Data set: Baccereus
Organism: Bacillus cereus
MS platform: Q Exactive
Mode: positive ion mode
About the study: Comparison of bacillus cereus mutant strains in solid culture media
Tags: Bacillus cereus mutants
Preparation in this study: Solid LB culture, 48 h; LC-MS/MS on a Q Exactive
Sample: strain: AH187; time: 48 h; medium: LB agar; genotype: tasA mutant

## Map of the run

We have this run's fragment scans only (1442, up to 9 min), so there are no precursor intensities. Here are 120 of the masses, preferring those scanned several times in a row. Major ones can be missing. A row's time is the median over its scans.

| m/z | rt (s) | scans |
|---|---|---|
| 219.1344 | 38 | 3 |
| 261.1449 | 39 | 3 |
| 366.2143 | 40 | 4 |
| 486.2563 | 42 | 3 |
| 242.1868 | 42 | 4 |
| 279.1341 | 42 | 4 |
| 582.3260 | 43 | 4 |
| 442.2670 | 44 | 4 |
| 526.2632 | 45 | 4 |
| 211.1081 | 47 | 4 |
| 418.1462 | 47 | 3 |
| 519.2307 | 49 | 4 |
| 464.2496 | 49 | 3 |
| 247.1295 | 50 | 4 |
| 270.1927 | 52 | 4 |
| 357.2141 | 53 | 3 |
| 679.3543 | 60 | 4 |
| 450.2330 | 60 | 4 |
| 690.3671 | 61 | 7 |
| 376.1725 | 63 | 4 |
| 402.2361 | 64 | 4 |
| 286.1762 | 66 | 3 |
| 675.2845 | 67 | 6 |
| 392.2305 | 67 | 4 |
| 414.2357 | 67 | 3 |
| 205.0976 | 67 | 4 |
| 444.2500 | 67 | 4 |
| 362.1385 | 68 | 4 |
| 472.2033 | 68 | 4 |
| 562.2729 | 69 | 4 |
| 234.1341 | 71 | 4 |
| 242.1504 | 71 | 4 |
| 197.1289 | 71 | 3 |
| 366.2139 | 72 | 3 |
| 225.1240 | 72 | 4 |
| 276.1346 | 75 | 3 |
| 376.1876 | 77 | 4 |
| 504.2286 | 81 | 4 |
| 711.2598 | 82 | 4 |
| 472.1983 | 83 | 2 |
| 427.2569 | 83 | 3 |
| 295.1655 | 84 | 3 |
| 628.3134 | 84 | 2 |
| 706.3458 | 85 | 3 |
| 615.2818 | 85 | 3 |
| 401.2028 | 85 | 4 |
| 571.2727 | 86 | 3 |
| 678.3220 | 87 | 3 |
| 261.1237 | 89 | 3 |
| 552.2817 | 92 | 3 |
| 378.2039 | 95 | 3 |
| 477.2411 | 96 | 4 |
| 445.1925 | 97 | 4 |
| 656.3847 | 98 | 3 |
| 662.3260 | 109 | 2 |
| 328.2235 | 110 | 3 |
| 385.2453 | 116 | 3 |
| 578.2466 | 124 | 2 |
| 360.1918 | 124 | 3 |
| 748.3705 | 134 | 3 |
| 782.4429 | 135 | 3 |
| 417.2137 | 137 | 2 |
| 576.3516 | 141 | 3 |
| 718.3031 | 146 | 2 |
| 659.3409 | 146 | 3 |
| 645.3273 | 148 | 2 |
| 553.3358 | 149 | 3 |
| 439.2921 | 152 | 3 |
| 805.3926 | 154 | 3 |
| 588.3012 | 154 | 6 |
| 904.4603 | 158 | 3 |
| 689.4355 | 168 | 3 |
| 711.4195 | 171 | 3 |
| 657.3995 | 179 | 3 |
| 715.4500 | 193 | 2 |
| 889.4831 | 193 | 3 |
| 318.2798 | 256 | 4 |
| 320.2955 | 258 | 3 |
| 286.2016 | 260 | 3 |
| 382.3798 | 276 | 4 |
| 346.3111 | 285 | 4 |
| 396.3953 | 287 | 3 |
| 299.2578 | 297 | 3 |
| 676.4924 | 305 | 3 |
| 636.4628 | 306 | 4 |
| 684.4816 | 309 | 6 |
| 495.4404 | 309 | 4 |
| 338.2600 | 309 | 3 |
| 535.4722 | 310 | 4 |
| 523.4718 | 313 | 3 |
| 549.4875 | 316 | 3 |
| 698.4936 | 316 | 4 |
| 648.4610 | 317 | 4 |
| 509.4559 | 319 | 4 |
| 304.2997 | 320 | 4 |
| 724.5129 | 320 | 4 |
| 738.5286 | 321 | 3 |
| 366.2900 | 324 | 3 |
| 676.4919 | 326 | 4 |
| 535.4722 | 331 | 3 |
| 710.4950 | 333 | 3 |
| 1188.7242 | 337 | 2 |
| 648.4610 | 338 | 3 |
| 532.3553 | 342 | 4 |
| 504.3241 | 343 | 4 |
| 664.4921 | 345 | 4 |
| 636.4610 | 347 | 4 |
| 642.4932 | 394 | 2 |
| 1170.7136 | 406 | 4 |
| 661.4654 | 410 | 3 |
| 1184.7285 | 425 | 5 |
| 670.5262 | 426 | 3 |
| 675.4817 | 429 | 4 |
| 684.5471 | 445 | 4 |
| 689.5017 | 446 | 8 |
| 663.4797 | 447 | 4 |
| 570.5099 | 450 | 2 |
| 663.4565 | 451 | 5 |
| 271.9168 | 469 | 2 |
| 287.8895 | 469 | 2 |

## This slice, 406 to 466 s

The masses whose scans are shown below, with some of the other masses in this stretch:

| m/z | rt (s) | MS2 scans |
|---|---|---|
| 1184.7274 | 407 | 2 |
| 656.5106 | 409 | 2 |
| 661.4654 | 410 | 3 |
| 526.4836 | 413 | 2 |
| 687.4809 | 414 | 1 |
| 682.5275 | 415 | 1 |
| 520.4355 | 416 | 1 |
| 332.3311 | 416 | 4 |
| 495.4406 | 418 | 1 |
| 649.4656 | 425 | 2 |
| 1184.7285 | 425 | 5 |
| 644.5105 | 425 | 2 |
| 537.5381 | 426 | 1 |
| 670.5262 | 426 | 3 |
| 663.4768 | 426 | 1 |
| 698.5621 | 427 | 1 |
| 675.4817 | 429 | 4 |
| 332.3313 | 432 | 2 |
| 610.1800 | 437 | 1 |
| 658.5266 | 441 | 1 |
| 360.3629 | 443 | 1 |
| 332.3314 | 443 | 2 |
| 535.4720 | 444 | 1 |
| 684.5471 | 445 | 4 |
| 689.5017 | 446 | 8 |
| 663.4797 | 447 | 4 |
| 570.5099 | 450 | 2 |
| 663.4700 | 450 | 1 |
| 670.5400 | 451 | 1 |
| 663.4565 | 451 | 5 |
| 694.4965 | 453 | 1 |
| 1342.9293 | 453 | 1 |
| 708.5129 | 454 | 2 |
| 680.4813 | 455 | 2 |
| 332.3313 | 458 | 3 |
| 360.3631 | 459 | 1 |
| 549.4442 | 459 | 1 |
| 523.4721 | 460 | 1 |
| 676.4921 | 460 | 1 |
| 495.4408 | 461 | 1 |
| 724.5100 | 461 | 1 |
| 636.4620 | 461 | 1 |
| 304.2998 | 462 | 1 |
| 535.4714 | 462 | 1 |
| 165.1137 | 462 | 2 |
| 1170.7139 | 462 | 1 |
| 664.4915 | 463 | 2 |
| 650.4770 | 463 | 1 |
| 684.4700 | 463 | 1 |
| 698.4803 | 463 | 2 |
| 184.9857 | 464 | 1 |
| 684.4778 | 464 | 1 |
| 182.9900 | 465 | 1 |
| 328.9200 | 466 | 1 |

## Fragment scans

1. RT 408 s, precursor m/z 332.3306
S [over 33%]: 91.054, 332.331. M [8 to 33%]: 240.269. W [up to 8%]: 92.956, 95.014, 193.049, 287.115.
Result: Assigned product ions: 240.269 C16H34N+, 91.054 C7H7+. [M]+ of C23H42N; a weak lead is Benzyl-dimethyl-tetradecylammonium, CCCCCCCCCCCCCC[N+](C)(C)Cc1ccccc1 or something close to it. Class: Benzene and substituted derivatives.

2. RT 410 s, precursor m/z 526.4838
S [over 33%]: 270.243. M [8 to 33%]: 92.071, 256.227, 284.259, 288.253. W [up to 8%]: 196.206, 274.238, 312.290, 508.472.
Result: Assigned product ions: 270.243 C16H32NO2+, 256.227 C15H30NO2+, 92.071 C3H10NO2+. Composition C32H64NO4+; not identified further.

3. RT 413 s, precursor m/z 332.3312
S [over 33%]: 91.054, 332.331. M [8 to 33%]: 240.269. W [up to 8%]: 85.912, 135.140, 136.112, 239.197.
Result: [M]+ of C23H42N: Benzyl-dimethyl-tetradecylammonium, CCCCCCCCCCCCCC[N+](C)(C)Cc1ccccc1, or an isomer much like it. Class: Benzene and substituted derivatives.
Possible structures for C23H42N [M]+ (probability): Benzyl-dimethyl-tetradecylammonium, CCCCCCCCCCCCCC[N+](C)(C)Cc1ccccc1 49% | none of these 51%

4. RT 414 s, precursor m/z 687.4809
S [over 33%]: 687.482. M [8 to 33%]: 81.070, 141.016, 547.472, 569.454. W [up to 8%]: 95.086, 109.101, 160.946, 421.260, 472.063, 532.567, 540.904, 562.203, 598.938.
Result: Best ion formula, uncertain: C39H68NaO8+.

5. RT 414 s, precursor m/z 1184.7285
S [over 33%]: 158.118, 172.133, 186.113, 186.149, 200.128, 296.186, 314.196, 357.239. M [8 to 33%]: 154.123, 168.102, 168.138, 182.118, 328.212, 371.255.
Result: Assigned ions: 314.196 C16H28NO5+, 200.128 C10H18NO3+, 186.149 C10H20NO2+, 186.113 C9H16NO3+, 172.133 C9H18NO2+, 158.118 C8H16NO2+. Ion C58H102N7O18+, likely [M+NH4]+ of C58H98N6O18; structure open. Class: Peptidomimetics.
Possible structures for C58H98N6O18 [M+NH4]+ (probability): CC(C)CC1NC(=O)C(C(C)C)OC(=O)C(C)NC(=O)C(CC(C)C)OC(=O)C(C(C)C)NC(=O)C(C(C)C)OC(=O)C(C)NC(=O)C(CC(C)C)OC(=O)C(C(C)C)NC(=O)C(C(C)C)OC(=O)C(C)NC(=O)C(CC(C)C)OC1=O 12% | CC(C)CC1OC(=O)C(C)NC(=O)C(CC(C)C)OC(=O)C(C(C)C)NC(=O)C(C(C)C)OC(=O)C(C)NC(=O)C(CC(C)C)OC(=O)C(C(C)C)NC(=O)C(C(C)C)OC(=O)C(C)NC(=O)C(CC(C)C)OC(=O)C(C(C)C)NC1=O 9% | Homocereulide, CCC(C)C1OC(=O)C(C)NC(=O)C(CC(C)C)OC(=O)C(C(C)C)NC(=O)C(C(C)C)OC(=O)C(C)NC(=O)C(CC(C)C)OC(=O)C(C(C)C)NC(=O)C(C(C)C)OC(=O)C(C)NC(=O)C(CC(C)C)OC(=O)C(C(C)C)NC1=O 4% | none of these 75%

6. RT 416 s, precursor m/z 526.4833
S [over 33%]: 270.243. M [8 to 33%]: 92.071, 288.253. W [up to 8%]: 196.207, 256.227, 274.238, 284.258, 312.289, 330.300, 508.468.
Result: Composition C32H64NO4+; not identified further.

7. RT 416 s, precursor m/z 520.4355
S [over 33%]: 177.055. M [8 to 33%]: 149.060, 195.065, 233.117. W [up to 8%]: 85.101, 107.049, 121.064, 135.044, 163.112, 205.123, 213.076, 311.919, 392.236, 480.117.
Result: Ion C32H58NO4+, likely [M+NH4]+ of C32H54O4; structure open.

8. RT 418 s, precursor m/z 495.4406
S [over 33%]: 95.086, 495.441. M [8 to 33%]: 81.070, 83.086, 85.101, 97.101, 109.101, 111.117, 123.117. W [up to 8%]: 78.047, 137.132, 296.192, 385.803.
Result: Best ion formula, uncertain: C31H59O4+. Possibly formed in the source.

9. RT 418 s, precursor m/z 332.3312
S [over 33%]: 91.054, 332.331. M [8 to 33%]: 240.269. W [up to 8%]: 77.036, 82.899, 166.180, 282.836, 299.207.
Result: Peaks explained: 240.269 C16H34N+, 91.054 C7H7+. [M]+ of C23H42N; a weak lead is Benzyl-dimethyl-tetradecylammonium, CCCCCCCCCCCCCC[N+](C)(C)Cc1ccccc1 or something close to it. Class: Benzene and substituted derivatives.

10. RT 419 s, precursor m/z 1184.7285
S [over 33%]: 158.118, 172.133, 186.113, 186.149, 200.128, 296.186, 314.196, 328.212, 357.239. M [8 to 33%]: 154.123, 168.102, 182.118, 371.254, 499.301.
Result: Assigned ions: 314.196 C16H28NO5+, 200.128 C10H18NO3+, 186.149 C10H20NO2+, 186.113 C9H16NO3+, 172.133 C9H18NO2+, 158.118 C8H16NO2+. Ion C58H102N7O18+, likely [M+NH4]+ of C58H98N6O18; structure open. Class: Peptidomimetics.
Possible structures for C58H98N6O18 [M+NH4]+ (probability): CC(C)CC1NC(=O)C(C(C)C)OC(=O)C(C)NC(=O)C(CC(C)C)OC(=O)C(C(C)C)NC(=O)C(C(C)C)OC(=O)C(C)NC(=O)C(CC(C)C)OC(=O)C(C(C)C)NC(=O)C(C(C)C)OC(=O)C(C)NC(=O)C(CC(C)C)OC1=O 12% | CC(C)CC1OC(=O)C(C)NC(=O)C(CC(C)C)OC(=O)C(C(C)C)NC(=O)C(C(C)C)OC(=O)C(C)NC(=O)C(CC(C)C)OC(=O)C(C(C)C)NC(=O)C(C(C)C)OC(=O)C(C)NC(=O)C(CC(C)C)OC(=O)C(C(C)C)NC1=O 9% | Homocereulide, CCC(C)C1OC(=O)C(C)NC(=O)C(CC(C)C)OC(=O)C(C(C)C)NC(=O)C(C(C)C)OC(=O)C(C)NC(=O)C(CC(C)C)OC(=O)C(C(C)C)NC(=O)C(C(C)C)OC(=O)C(C)NC(=O)C(CC(C)C)OC(=O)C(C(C)C)NC1=O 4% | none of these 75%

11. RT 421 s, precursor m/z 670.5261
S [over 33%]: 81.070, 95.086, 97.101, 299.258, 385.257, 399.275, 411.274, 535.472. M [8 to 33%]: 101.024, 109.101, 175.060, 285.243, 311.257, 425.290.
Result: Peaks explained: 535.472 C34H63O4+, 399.275 C22H39O6+. Ion C38H72NO8+, likely [M+NH4]+ of C38H68O8; structure open. Class: Glycerolipids.

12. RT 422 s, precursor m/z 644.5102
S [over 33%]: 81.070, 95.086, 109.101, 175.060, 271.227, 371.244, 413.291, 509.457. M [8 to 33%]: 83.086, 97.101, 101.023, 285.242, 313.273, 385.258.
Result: Ion C36H70NO8+, likely [M+NH4]+ of C36H66O8; structure open. Class: Glycerolipids.

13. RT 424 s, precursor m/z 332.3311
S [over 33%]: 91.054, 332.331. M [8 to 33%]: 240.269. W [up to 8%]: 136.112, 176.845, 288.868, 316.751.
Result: [M]+ of C23H42N: Benzyl-dimethyl-tetradecylammonium, CCCCCCCCCCCCCC[N+](C)(C)Cc1ccccc1, or an isomer much like it. Class: Benzene and substituted derivatives.
Possible structures for C23H42N [M]+ (probability): Benzyl-dimethyl-tetradecylammonium, CCCCCCCCCCCCCC[N+](C)(C)Cc1ccccc1 49% | none of these 51%

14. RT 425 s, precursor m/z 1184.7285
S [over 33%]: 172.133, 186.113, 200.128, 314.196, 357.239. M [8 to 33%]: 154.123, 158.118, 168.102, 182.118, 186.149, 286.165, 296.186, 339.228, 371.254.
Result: Ion C58H102N7O18+, likely [M+NH4]+ of C58H98N6O18; structure open. Class: Peptidomimetics.
Possible structures for C58H98N6O18 [M+NH4]+ (probability): CC(C)CC1NC(=O)C(C(C)C)OC(=O)C(C)NC(=O)C(CC(C)C)OC(=O)C(C(C)C)NC(=O)C(C(C)C)OC(=O)C(C)NC(=O)C(CC(C)C)OC(=O)C(C(C)C)NC(=O)C(C(C)C)OC(=O)C(C)NC(=O)C(CC(C)C)OC1=O 12% | CC(C)CC1OC(=O)C(C)NC(=O)C(CC(C)C)OC(=O)C(C(C)C)NC(=O)C(C(C)C)OC(=O)C(C)NC(=O)C(CC(C)C)OC(=O)C(C(C)C)NC(=O)C(C(C)C)OC(=O)C(C)NC(=O)C(CC(C)C)OC(=O)C(C(C)C)NC1=O 9% | Homocereulide, CCC(C)C1OC(=O)C(C)NC(=O)C(CC(C)C)OC(=O)C(C(C)C)NC(=O)C(C(C)C)OC(=O)C(C)NC(=O)C(CC(C)C)OC(=O)C(C(C)C)NC(=O)C(C(C)C)OC(=O)C(C)NC(=O)C(CC(C)C)OC(=O)C(C(C)C)NC1=O 4% | none of these 75%

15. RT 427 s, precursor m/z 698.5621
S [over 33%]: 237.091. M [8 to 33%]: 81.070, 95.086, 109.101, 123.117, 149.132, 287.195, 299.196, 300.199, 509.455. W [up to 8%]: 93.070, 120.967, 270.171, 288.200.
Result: Fragments with one fitting formula: 149.132 C11H17+, 123.117 C9H15+, 109.101 C8H13+, 95.086 C7H11+, 81.070 C6H9+. No formula scored well. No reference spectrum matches.

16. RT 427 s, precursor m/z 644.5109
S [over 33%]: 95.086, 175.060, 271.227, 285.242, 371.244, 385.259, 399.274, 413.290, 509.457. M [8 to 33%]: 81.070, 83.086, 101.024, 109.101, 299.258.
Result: Fragment formulas: 509.457 C32H61O4+, 385.259 C21H37O6+, 95.086 C7H11+. Ion C36H70NO8+, likely [M+NH4]+ of C36H66O8; structure open. Class: Glycerolipids.

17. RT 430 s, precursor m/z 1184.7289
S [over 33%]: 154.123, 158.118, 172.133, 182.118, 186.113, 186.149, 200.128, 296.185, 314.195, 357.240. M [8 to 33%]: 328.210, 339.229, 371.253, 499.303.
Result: Ion C58H102N7O18+, likely [M+NH4]+ of C58H98N6O18; structure open. Class: Peptidomimetics.
Possible structures for C58H98N6O18 [M+NH4]+ (probability): CC(C)CC1NC(=O)C(C(C)C)OC(=O)C(C)NC(=O)C(CC(C)C)OC(=O)C(C(C)C)NC(=O)C(C(C)C)OC(=O)C(C)NC(=O)C(CC(C)C)OC(=O)C(C(C)C)NC(=O)C(C(C)C)OC(=O)C(C)NC(=O)C(CC(C)C)OC1=O 12% | CC(C)CC1OC(=O)C(C)NC(=O)C(CC(C)C)OC(=O)C(C(C)C)NC(=O)C(C(C)C)OC(=O)C(C)NC(=O)C(CC(C)C)OC(=O)C(C(C)C)NC(=O)C(C(C)C)OC(=O)C(C)NC(=O)C(CC(C)C)OC(=O)C(C(C)C)NC1=O 9% | Homocereulide, CCC(C)C1OC(=O)C(C)NC(=O)C(CC(C)C)OC(=O)C(C(C)C)NC(=O)C(C(C)C)OC(=O)C(C)NC(=O)C(CC(C)C)OC(=O)C(C(C)C)NC(=O)C(C(C)C)OC(=O)C(C)NC(=O)C(CC(C)C)OC(=O)C(C(C)C)NC1=O 4% | none of these 75%

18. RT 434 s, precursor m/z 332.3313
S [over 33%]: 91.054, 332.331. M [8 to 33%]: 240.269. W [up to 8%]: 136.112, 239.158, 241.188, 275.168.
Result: [M]+ of C23H42N: Benzyl-dimethyl-tetradecylammonium, CCCCCCCCCCCCCC[N+](C)(C)Cc1ccccc1, or an isomer much like it. Class: Benzene and substituted derivatives.
Possible structures for C23H42N [M]+ (probability): Benzyl-dimethyl-tetradecylammonium, CCCCCCCCCCCCCC[N+](C)(C)Cc1ccccc1 49% | none of these 51%

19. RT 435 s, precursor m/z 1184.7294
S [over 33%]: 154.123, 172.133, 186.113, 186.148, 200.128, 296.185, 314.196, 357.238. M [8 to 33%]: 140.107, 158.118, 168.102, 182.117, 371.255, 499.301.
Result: Ion C58H102N7O18+, likely [M+NH4]+ of C58H98N6O18; structure open.
Possible structures for C58H98N6O18 [M+NH4]+ (probability): CC(C)CC1NC(=O)C(C(C)C)OC(=O)C(C)NC(=O)C(CC(C)C)OC(=O)C(C(C)C)NC(=O)C(C(C)C)OC(=O)C(C)NC(=O)C(CC(C)C)OC(=O)C(C(C)C)NC(=O)C(C(C)C)OC(=O)C(C)NC(=O)C(CC(C)C)OC1=O 12% | CC(C)CC1OC(=O)C(C)NC(=O)C(CC(C)C)OC(=O)C(C(C)C)NC(=O)C(C(C)C)OC(=O)C(C)NC(=O)C(CC(C)C)OC(=O)C(C(C)C)NC(=O)C(C(C)C)OC(=O)C(C)NC(=O)C(CC(C)C)OC(=O)C(C(C)C)NC1=O 9% | Homocereulide, CCC(C)C1OC(=O)C(C)NC(=O)C(CC(C)C)OC(=O)C(C(C)C)NC(=O)C(C(C)C)OC(=O)C(C)NC(=O)C(CC(C)C)OC(=O)C(C(C)C)NC(=O)C(C(C)C)OC(=O)C(C)NC(=O)C(CC(C)C)OC(=O)C(C(C)C)NC1=O 4% | none of these 75%

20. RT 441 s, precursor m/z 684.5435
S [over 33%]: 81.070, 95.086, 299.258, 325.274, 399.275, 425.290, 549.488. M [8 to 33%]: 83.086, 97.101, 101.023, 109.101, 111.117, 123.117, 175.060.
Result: Peaks explained: 549.488 C35H65O4+, 425.290 C24H41O6+, 399.275 C22H39O6+, 299.258 C18H35O3+. Best ion formula, uncertain: C39H74NO8+.

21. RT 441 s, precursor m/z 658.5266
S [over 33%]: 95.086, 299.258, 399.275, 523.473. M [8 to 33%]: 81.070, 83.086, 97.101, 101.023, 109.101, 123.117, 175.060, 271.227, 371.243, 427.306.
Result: Assigned product ions: 523.473 C33H63O4+, 399.275 C22H39O6+, 299.258 C18H35O3+. Ion C37H72NO8+, likely [M+NH4]+ of C37H68O8; structure open. Class: Glycerolipids.

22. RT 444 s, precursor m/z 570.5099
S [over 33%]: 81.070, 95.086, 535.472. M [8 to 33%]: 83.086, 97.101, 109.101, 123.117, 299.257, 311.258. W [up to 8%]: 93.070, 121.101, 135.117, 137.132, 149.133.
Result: Assigned product ions: 535.472 C34H63O4+, 311.258 C19H35O3+, 95.086 C7H11+, 81.070 C6H9+. Level 3: DG 15:0_16:1 | C34H64O5 | [M+NH4]+.

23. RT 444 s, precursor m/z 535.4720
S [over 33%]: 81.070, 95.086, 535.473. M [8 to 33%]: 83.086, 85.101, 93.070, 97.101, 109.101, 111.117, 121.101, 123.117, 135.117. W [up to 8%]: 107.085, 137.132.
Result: Assigned product ions: 95.086 C7H11+, 83.086 C6H11+, 81.070 C6H9+. Composition C34H63O4+; not identified further. Class: Glycerolipids.

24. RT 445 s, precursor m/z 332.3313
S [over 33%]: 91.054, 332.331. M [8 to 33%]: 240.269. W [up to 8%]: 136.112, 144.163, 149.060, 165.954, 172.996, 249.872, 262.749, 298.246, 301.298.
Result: Composition C23H42N+; not identified further. Class: Benzene and substituted derivatives.

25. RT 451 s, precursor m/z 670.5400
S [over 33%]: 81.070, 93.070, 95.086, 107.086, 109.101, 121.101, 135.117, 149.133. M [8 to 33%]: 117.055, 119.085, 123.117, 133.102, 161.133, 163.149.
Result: Assigned ions: 109.101 C8H13+, 95.086 C7H11+, 81.070 C6H9+. Likely CC(=O)OCC(COCC=C(C)CCC=C(C)CCC=C(C)CCC=C(C)CCC=C(C)CCC=C(C)CCC=C(C)C)OC(C)=O (C42H68O5, [M+NH4]+). Class: Prenol lipids.
Possible structures for C42H68O5 [M+NH4]+ (probability): CC(=O)OCC(COCC=C(C)CCC=C(C)CCC=C(C)CCC=C(C)CCC=C(C)CCC=C(C)CCC=C(C)C)OC(C)=O 75% | none of these 25%

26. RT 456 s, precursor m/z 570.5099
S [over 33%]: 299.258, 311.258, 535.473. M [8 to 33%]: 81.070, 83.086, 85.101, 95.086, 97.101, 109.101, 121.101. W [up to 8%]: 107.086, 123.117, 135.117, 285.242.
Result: The fragments point to diacylglycerol: DG 15:0_16:1, C34H64O5, [M+NH4]+.

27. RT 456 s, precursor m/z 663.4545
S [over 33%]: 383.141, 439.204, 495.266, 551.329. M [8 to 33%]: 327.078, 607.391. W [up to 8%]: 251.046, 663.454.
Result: The precursor loses C4H8 (butene) to 607.391. Neutral formula C42H63O4P ([M+H]+); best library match Tris(2,4-di-tert-butylphenyl)phosphate, SMILES CC(C)(C)c1cc(C(C)(C)C)ccc1OP(=O)(Oc1ccc(C(C)(C)C)cc1C(C)(C)C)Oc1ccc(C(C)(C)C)cc1C(C)(C)C.

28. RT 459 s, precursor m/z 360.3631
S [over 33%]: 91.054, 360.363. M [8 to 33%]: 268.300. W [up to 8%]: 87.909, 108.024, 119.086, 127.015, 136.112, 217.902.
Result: Composition C25H46N+; not identified further. Class: Benzene and substituted derivatives.

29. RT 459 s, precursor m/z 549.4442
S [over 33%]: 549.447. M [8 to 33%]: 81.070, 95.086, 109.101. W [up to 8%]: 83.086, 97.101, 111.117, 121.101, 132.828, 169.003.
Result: Fragments with one fitting formula: 111.117 C8H15+, 109.101 C8H13+, 95.086 C7H11+, 83.086 C6H11+, 81.070 C6H9+. Ranked ion formulas (unconfirmed): C34H62O3P+ 0.16; C36H57N2O2+ 0.14; C41H57+ 0.10. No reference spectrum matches.

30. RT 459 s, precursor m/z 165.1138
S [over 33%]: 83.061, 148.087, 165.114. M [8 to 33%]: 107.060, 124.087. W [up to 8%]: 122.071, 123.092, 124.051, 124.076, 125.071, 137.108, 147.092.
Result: Composition C8H13N4+; not identified further.

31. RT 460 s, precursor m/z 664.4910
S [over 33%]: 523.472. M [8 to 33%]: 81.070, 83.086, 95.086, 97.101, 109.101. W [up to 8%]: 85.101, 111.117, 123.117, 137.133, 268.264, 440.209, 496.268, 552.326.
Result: PE 30:0, C35H70NO8P, [M+H]+; phosphatidylethanolamine by its class-specific fragments. Only the total of carbons and double bonds is known.

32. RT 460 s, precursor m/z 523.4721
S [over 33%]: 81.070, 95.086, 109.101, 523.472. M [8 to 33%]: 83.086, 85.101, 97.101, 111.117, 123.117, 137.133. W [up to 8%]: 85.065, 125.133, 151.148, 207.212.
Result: Best ion formula, uncertain: C33H63O4+.

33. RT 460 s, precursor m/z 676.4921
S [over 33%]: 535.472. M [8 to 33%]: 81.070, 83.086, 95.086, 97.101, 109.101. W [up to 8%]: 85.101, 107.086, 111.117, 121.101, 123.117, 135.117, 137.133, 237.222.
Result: Fragment formulas: 535.472 C34H63O4+, 109.101 C8H13+, 95.086 C7H11+, 81.070 C6H9+. Lipid: PE 31:1 (C36H70NO8P, [M+H]+). Only the total of carbons and double bonds is known.

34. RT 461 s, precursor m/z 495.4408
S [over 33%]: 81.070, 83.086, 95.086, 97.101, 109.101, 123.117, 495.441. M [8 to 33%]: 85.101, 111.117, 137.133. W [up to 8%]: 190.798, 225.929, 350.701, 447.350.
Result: Fragments: 109.101 C8H13+, 95.086 C7H11+, 81.070 C6H9+. Best ion formula, uncertain: C31H59O4+.

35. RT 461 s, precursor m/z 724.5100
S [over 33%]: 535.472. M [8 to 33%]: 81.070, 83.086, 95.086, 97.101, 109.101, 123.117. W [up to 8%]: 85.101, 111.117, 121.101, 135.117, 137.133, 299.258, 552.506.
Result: Assigned product ions: 535.472 C34H63O4+, 109.101 C8H13+, 97.101 C7H13+, 95.086 C7H11+, 83.086 C6H11+, 81.070 C6H9+. Level 3: PG 31:1 | C37H71O10P | [M+NH4]+. Sum composition; the individual chains are not resolved.

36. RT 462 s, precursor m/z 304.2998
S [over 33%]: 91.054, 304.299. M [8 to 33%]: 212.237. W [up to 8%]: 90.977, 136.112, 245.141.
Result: Ion C21H38N+, likely [M]+ of C21H38N; structure open. Class: Benzene and substituted derivatives.

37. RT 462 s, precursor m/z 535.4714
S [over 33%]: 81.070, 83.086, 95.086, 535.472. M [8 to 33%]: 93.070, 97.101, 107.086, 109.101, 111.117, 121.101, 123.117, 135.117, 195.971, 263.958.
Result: Best ion formula, uncertain: C34H63O4+.

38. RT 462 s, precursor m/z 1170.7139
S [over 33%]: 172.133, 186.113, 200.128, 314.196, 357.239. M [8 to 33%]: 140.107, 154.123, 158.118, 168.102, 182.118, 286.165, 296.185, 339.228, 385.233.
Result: Ion C57H100N7O18+, likely [M+NH4]+ of C57H96N6O18; structure open.

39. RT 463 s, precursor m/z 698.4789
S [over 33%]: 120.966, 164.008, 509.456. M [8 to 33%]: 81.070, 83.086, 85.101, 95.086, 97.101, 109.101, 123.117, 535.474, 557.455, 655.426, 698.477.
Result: Peaks explained: 557.455 C36H61O4+, 509.456 C32H61O4+, 95.086 C7H11+. phosphatidylethanolamine; PE 33:4; C38H68NO8P; [M+H]+. Sum composition; the individual chains are not resolved.

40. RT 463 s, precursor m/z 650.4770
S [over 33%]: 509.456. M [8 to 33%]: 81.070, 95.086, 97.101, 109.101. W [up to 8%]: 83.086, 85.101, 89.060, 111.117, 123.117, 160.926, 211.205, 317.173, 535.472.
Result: Assigned ions: 509.456 C32H61O4+, 109.101 C8H13+, 97.101 C7H13+, 95.086 C7H11+, 85.101 C6H13+, 81.070 C6H9+. Level 3: PE 29:0 | C34H68NO8P | [M+H]+.

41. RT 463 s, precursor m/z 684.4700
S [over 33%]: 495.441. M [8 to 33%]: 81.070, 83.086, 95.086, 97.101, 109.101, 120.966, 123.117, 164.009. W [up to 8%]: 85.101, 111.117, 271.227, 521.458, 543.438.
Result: Fragments with one fitting formula: 109.101 C8H13+, 97.101 C7H13+, 95.086 C7H11+, 83.086 C6H11+, 81.070 C6H9+. Ranked ion formulas (unconfirmed): C36H67N3O7P+ 0.08. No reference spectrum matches.

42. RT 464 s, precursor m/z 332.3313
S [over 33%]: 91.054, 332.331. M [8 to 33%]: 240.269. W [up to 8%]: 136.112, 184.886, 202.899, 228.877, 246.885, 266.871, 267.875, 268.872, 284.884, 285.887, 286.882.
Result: [M]+ of C23H42N; a weak lead is Benzyl-dimethyl-tetradecylammonium, CCCCCCCCCCCCCC[N+](C)(C)Cc1ccccc1 or something close to it. Class: Benzene and substituted derivatives. A better scan would help confirm this.

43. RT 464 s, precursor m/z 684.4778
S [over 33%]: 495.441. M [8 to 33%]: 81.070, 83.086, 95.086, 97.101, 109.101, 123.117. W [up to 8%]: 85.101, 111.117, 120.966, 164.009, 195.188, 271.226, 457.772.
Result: Ion C34H71NO10P+, likely [M+NH4]+ of C34H67O10P; structure open.

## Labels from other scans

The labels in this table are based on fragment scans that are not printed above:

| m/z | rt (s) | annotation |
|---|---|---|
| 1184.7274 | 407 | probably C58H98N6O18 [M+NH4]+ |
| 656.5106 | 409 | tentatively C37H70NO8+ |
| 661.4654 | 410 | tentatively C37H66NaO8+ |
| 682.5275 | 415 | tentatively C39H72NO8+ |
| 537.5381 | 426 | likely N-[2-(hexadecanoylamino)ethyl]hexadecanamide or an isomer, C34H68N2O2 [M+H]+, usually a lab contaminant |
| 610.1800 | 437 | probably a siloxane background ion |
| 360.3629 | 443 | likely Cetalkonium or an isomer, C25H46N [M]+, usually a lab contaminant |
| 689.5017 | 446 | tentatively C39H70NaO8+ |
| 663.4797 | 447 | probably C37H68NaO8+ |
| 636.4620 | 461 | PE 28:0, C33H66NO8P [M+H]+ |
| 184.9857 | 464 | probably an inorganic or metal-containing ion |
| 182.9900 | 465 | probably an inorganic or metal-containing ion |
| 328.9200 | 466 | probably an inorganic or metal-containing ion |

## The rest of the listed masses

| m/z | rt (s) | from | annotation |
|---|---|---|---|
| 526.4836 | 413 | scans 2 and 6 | C32H64NO4+ |
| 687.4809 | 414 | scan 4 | tentatively C39H68NaO8+ |
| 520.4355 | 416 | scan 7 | probably C32H54O4 [M+NH4]+ |
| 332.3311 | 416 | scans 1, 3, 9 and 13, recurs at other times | Benzyl-dimethyl-tetradecylammonium or an isomer, C23H42N [M]+, usually a lab contaminant (perhaps background, or a peak's tail) |
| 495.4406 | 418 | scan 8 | tentatively C31H59O4+ |
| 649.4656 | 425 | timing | probably [M+Na]+ of the molecule that gives 644.5105 (C36H66O8) |
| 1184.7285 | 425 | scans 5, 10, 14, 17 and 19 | probably C58H98N6O18 [M+NH4]+ |
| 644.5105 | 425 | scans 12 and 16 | probably C36H66O8 [M+NH4]+ |
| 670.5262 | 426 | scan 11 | probably C38H68O8 [M+NH4]+ |
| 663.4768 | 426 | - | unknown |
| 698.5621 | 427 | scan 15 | unknown |
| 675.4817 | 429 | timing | probably [M+Na]+ of the molecule that gives 670.5262 (C38H68O8) |
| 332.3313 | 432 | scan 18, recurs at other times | Benzyl-dimethyl-tetradecylammonium or an isomer, C23H42N [M]+, usually a lab contaminant (perhaps background, or a peak's tail) |
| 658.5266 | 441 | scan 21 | probably C37H68O8 [M+NH4]+ |
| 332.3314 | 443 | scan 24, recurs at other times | C23H42N+ (perhaps background, or a peak's tail) |
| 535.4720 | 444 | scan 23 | C34H63O4+ |
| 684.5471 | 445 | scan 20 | tentatively C39H74NO8+ |
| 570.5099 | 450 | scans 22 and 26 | DG 15:0_16:1, C34H64O5 [M+NH4]+ |
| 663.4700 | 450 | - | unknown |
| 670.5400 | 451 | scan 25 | likely CC(=O)OCC(COCC=C(C)CCC=C(C)CCC=C(C)CCC=C(C)CCC=C(C)CCC=C(C)CCC=C(C)C)OC(C)=O, C42H68O5 [M+NH4]+ |
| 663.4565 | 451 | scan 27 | putatively Tris(2,4-di-tert-butylphenyl)phosphate, C42H63O4P [M+H]+, usually a lab contaminant |
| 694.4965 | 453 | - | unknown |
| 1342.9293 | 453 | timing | probably [2M+NH4]+ of the molecule that gives 663.4565 (putatively Tris(2,4-di-tert-butylphenyl)phosphate), usually a lab contaminant |
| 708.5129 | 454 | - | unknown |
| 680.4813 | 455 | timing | probably [M+NH4]+ of the molecule that gives 663.4565 (putatively Tris(2,4-di-tert-butylphenyl)phosphate), usually a lab contaminant |
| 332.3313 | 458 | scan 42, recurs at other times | tentatively Benzyl-dimethyl-tetradecylammonium or an isomer, C23H42N [M]+, usually a lab contaminant (perhaps background, or a peak's tail) |
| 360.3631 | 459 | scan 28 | C25H46N+ |
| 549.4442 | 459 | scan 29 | unknown |
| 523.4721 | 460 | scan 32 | tentatively C33H63O4+ |
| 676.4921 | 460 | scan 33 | PE 31:1, C36H70NO8P [M+H]+ |
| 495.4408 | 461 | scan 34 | tentatively C31H59O4+ |
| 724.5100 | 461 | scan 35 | PG 31:1 or its isomer BMP, C37H71O10P [M+NH4]+ |
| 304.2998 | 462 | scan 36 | probably C21H38N [M]+ |
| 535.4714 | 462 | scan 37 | tentatively C34H63O4+ |
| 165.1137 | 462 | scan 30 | C8H13N4+ |
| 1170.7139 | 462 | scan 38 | probably C57H96N6O18 [M+NH4]+ |
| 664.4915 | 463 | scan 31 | PE 30:0, C35H70NO8P [M+H]+ |
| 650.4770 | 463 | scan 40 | PE 29:0, C34H68NO8P [M+H]+ |
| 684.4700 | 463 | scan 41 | unknown |
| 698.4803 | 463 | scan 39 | PE 33:4, C38H68NO8P [M+H]+ |
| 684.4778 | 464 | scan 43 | probably C34H67O10P [M+NH4]+ |

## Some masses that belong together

- At 425 s, 2 masses probably come from one molecule, C36H66O8: 644.5105 [M+NH4]+ and 649.4656 [M+Na]+.
- At 426 s, 2 masses probably come from one molecule, C38H68O8: 670.5262 [M+NH4]+ and 675.4817 [M+Na]+.
- At 451 s, 3 masses probably come from one molecule, putatively Tris(2,4-di-tert-butylphenyl)phosphate (C42H63O4P), usually a lab contaminant: 663.4565 [M+H]+, 680.4813 [M+NH4]+ and 1342.9293 [2M+NH4]+.